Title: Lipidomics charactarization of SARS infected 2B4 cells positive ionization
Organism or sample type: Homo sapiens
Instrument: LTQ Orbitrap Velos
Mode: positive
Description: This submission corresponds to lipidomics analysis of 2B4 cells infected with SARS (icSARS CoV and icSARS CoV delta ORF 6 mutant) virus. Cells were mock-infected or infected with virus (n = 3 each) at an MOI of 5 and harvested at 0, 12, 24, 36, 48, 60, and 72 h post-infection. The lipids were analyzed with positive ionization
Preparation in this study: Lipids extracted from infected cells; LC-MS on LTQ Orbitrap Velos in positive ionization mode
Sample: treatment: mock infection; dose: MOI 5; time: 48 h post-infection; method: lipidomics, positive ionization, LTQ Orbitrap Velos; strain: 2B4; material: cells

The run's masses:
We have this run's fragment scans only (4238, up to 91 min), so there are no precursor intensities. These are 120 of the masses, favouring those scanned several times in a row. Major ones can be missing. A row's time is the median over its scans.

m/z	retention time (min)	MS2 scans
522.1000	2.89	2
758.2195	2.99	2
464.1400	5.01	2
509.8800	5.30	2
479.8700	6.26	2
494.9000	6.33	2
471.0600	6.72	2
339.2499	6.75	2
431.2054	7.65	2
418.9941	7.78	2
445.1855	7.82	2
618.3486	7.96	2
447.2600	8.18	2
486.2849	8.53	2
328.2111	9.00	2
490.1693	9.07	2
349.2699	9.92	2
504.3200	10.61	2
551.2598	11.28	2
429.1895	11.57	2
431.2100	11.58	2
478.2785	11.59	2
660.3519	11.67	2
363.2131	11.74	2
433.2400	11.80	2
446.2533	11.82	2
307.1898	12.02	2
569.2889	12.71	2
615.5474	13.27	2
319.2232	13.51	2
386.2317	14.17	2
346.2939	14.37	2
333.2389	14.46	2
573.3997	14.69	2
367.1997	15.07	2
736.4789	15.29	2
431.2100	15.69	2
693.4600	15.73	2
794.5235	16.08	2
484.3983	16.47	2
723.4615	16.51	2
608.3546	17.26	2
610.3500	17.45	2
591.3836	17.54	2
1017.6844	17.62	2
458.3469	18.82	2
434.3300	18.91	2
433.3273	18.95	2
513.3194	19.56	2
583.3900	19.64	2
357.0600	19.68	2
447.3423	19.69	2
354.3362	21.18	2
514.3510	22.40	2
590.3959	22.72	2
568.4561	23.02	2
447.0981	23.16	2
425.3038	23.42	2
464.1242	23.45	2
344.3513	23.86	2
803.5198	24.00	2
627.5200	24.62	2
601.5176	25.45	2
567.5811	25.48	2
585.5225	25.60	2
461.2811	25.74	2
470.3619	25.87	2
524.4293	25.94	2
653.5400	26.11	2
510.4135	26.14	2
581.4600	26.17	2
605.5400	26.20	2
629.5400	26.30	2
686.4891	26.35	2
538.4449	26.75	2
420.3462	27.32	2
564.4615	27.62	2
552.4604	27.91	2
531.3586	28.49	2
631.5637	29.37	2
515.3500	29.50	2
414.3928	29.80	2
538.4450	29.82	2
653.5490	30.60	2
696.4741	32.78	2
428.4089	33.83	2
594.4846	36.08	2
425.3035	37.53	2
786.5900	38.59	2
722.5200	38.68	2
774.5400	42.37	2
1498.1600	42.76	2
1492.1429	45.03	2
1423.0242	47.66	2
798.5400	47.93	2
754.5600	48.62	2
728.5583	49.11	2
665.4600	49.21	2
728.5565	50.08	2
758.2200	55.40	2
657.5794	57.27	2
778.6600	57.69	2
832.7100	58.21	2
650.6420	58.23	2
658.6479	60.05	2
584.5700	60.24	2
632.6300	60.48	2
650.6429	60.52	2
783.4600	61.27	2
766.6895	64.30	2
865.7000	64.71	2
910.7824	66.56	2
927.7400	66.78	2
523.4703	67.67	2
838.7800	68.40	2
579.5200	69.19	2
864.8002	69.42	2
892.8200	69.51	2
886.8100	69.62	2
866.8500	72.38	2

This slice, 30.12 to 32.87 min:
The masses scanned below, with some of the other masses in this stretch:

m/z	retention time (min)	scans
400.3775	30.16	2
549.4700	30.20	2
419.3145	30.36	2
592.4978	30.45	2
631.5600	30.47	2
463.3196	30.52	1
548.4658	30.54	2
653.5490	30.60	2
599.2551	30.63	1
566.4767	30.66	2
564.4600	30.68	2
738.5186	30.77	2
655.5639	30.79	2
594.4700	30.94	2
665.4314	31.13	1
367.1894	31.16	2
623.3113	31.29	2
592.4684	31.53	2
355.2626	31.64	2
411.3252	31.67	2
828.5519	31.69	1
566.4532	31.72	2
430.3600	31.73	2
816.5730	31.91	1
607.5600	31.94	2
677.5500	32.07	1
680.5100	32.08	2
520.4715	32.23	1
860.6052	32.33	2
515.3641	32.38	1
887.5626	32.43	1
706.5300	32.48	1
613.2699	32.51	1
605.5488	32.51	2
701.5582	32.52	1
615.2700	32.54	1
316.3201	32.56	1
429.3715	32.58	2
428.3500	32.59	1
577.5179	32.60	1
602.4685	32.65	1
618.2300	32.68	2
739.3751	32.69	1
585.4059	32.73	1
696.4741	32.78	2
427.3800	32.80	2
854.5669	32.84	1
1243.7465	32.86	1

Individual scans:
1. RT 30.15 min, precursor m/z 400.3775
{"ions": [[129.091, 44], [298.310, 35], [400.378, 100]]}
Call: Best ion formula, uncertain: C24H50NO3+. Estimated probability 0.74.
Fragment ions:
  400.378 precursor
  298.310 C19H40NO+
  129.091 C7H13O2+

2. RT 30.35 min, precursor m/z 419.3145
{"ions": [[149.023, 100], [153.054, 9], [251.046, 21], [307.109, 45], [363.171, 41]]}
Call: C26H43O4+; most likely C26H42O4 as [M+H]+. No structure assigned.

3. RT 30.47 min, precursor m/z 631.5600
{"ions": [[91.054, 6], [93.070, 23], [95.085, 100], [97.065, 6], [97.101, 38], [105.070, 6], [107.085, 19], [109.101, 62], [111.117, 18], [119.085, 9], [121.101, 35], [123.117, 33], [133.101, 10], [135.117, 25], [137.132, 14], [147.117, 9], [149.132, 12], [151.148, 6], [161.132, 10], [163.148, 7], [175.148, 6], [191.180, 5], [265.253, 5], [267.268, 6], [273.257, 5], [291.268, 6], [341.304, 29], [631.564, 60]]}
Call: C41H75O4+; most likely C41H76O5 as [M+H-H2O]+. No structure assigned. Estimated probability 0.90. Likely class: Glycerolipids.
Fragment ions:
  631.564 precursor
  341.304 C21H41O3+
  291.268 C20H35O+
  273.257 C20H33+
  267.268 C18H35O+
  265.253 C18H33O+
  191.180 C14H23+
  175.148 C13H19+
  163.148 C12H19+
  161.132 C12H17+
  151.148 C11H19+
  149.132 C11H17+
  147.117 C11H15+
  137.132 C10H17+
  135.117 C10H15+
  133.101 C10H13+
  123.117 C9H15+
  121.101 C9H13+
  119.085 C9H11+
  111.117 C8H15+
  109.101 C8H13+
  107.085 C8H11+
  105.070 C8H9+
  97.101 C7H13+
  97.065 C6H9O+
  95.085 C7H11+
  93.070 C7H9+
  91.054 C7H7+

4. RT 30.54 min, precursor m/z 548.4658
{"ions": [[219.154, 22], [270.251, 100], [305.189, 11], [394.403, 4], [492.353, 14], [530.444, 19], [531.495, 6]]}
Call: Best ion formula, uncertain: C34H62NO4+. A better scan would help confirm this. Much of the strong signal is not assigned to this ion.

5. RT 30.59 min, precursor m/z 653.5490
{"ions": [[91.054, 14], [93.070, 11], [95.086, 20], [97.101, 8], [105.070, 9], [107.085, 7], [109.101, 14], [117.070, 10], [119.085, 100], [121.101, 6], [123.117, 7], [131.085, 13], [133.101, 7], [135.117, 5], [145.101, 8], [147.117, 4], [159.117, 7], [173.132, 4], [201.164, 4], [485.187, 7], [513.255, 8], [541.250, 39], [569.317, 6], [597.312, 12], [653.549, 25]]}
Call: Best ion formula, uncertain: C43H73O4+. Estimated probability 0.87. Likely class: Glycerolipids. A better scan would help confirm this.
Fragment ions:
  653.549 precursor
  201.164 C15H21+
  173.132 C13H17+
  159.117 C12H15+
  147.117 C11H15+
  145.101 C11H13+
  135.117 C10H15+
  133.101 C10H13+
  131.085 C10H11+
  123.117 C9H15+
  121.101 C9H13+
  119.085 C9H11+
  117.070 C9H9+
  109.101 C8H13+
  107.085 C8H11+
  105.070 C8H9+
  97.101 C7H13+
  95.086 C7H11+
  93.070 C7H9+
  91.054 C7H7+

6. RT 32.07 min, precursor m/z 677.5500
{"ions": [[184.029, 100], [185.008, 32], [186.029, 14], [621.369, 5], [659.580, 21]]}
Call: Reads as inorganic or metal-containing ion. A better scan would help confirm this. Estimated probability 0.74.

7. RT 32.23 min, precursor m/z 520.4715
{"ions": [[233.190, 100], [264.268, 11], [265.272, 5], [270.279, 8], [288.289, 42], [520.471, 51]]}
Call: Formula candidates: C33H62NO3+, score 0.86. The first would be C33H61NO3 as [M+H]+. If C33H62NO3+: fragments: 288.289 C17H38NO2+, 270.279 C17H36NO+, 264.268 C18H34N+, 233.190 C16H25O+. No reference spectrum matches.

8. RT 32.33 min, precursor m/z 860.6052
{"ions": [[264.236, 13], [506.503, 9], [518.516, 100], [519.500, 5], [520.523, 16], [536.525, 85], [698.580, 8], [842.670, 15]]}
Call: Composition C46H86NO13+; not identified further. A better scan would help confirm this.

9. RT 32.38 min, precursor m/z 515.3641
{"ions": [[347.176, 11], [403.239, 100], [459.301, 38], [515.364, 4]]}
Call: [M+H]+ of C32H51O3P; a weak lead is Irgafos 38, CCOP(Oc1c(C)cc(C(C)(C)C)cc1C(C)(C)C)Oc1c(C)cc(C(C)(C)C)cc1C(C)(C)C or something close to it. Estimated probability 0.52. Likely class: Benzene and substituted derivatives.
Fragment ions:
  515.364 precursor
  459.301 C28H44O3P+ (C4H8 lost)
  403.239 C24H36O3P+
  347.176 C20H28O3P+
Structure candidates for C32H51O3P [M+H]+, most likely first:
  0.21 Irgafos 38, CCOP(Oc1c(C)cc(C(C)(C)C)cc1C(C)(C)C)Oc1c(C)cc(C(C)(C)C)cc1C(C)(C)C
  0.07 CCCCOP(Oc1ccc(C(C)(C)C)cc1C(C)(C)C)Oc1ccc(C(C)(C)C)cc1C(C)(C)C (in silico)
  0.07 tert-butyl bis(2,4-ditert-butylphenyl) phosphite, CC(C)(C)OP(Oc1ccc(C(C)(C)C)cc1C(C)(C)C)Oc1ccc(C(C)(C)C)cc1C(C)(C)C
  0.65 something else

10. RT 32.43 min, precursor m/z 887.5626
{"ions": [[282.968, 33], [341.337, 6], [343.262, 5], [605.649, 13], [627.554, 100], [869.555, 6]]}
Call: C45H85NaO13P+; most likely C45H85O13P as [M+Na]+. No structure assigned. Estimated probability 0.83. Likely class: Glycerophospholipids. A better scan would help confirm this.
Fragment ions:
  627.554 C38H75O6+
  343.262 C23H35O2+

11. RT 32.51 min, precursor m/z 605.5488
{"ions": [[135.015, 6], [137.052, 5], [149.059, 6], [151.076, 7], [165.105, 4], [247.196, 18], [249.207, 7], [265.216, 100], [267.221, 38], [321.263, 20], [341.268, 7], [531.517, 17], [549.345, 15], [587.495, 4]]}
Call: Composition C39H73O4+; not identified further. A better scan would help confirm this.

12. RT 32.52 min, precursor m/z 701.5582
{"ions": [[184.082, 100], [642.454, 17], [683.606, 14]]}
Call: Best ion formula, uncertain: C39H78N2O6P+. A better scan would help confirm this.

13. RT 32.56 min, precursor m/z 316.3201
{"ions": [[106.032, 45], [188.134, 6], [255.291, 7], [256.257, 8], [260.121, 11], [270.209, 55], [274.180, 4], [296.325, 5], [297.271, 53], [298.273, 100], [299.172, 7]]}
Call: Best ion formula, uncertain: C19H42NO2+. A better scan would help confirm this.

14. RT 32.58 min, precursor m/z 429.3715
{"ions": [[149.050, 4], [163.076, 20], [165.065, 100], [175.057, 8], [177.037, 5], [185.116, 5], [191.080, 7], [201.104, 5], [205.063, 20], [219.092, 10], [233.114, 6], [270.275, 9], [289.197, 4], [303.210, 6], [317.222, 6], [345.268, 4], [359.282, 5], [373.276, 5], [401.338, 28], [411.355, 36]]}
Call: Best ion formula, uncertain: C29H49O2+. A better scan would help confirm this.

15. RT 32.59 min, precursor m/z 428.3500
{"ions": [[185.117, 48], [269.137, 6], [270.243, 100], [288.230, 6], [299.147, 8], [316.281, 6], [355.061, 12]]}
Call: Best ion formula, uncertain: C28H46NO2+. A better scan would help confirm this. Estimated probability 0.79.
Fragment ions:
  270.243 C16H32NO2+

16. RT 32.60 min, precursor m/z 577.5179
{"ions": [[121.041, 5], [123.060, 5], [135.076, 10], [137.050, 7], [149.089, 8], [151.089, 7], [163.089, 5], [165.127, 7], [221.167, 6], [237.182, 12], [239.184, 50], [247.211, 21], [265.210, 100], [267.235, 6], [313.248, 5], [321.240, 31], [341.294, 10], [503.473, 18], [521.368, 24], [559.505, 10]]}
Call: Best ion formula, uncertain: C37H69O4+.

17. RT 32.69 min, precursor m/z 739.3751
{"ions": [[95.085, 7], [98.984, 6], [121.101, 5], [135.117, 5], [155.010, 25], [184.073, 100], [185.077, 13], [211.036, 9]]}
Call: Small ions: 121.101 C9H13+, 95.085 C7H11+. Formula: undetermined. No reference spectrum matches.

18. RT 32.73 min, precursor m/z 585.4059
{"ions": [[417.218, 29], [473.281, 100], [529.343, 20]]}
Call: Best ion formula, uncertain: C36H58O4P+. Estimated probability 0.60. Likely class: Benzene and substituted derivatives.
Fragment ions:
  529.343 C32H50O4P+ (C4H8 lost)
  473.281 C28H42O4P+
  417.218 C24H34O4P+

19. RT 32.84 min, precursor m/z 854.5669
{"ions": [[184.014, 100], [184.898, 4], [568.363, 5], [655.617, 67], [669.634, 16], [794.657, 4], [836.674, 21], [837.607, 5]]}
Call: Best ion formula, uncertain: C50H81NO8P+. A better scan would help confirm this.

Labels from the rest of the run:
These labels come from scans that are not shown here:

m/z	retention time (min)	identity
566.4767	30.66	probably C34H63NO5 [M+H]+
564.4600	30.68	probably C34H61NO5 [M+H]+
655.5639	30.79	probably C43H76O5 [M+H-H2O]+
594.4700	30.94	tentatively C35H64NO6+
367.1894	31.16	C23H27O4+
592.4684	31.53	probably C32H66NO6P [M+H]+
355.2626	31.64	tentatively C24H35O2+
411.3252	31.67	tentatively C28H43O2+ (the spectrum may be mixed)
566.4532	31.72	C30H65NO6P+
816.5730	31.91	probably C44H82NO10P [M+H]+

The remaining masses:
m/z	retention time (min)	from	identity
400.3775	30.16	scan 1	tentatively C24H50NO3+
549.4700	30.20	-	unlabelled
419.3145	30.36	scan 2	probably C26H42O4 [M+H]+
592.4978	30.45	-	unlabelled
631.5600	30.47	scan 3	probably C41H76O5 [M+H-H2O]+
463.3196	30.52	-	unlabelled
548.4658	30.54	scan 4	tentatively C34H62NO4+ (the spectrum may be mixed)
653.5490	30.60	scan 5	tentatively C43H73O4+
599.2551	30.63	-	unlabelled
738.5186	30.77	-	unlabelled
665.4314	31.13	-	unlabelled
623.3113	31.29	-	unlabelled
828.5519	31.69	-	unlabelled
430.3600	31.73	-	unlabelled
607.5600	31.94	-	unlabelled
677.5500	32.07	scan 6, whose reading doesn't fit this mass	unlabelled
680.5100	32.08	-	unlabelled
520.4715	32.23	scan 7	unlabelled
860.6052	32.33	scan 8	probably C46H86NO13+
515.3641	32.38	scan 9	tentatively Irgafos 38 or an isomer, C32H51O3P [M+H]+, usually a lab contaminant
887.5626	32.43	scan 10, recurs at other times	probably C45H85O13P [M+Na]+ (perhaps background, or a peak's tail)
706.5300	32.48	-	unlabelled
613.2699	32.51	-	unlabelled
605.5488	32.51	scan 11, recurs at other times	probably C39H73O4+ (perhaps background, or a peak's tail)
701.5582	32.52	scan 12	tentatively C39H78N2O6P+
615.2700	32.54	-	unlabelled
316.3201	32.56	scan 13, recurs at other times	tentatively C19H42NO2+ (perhaps background, or a peak's tail)
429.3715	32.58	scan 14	tentatively C29H49O2+
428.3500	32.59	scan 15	tentatively C28H46NO2+
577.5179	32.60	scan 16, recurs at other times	tentatively C37H69O4+ (perhaps background, or a peak's tail)
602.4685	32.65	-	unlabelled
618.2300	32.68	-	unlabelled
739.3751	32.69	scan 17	unlabelled
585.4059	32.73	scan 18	tentatively C36H58O4P+
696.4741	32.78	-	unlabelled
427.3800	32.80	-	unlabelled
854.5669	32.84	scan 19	tentatively C50H81NO8P+
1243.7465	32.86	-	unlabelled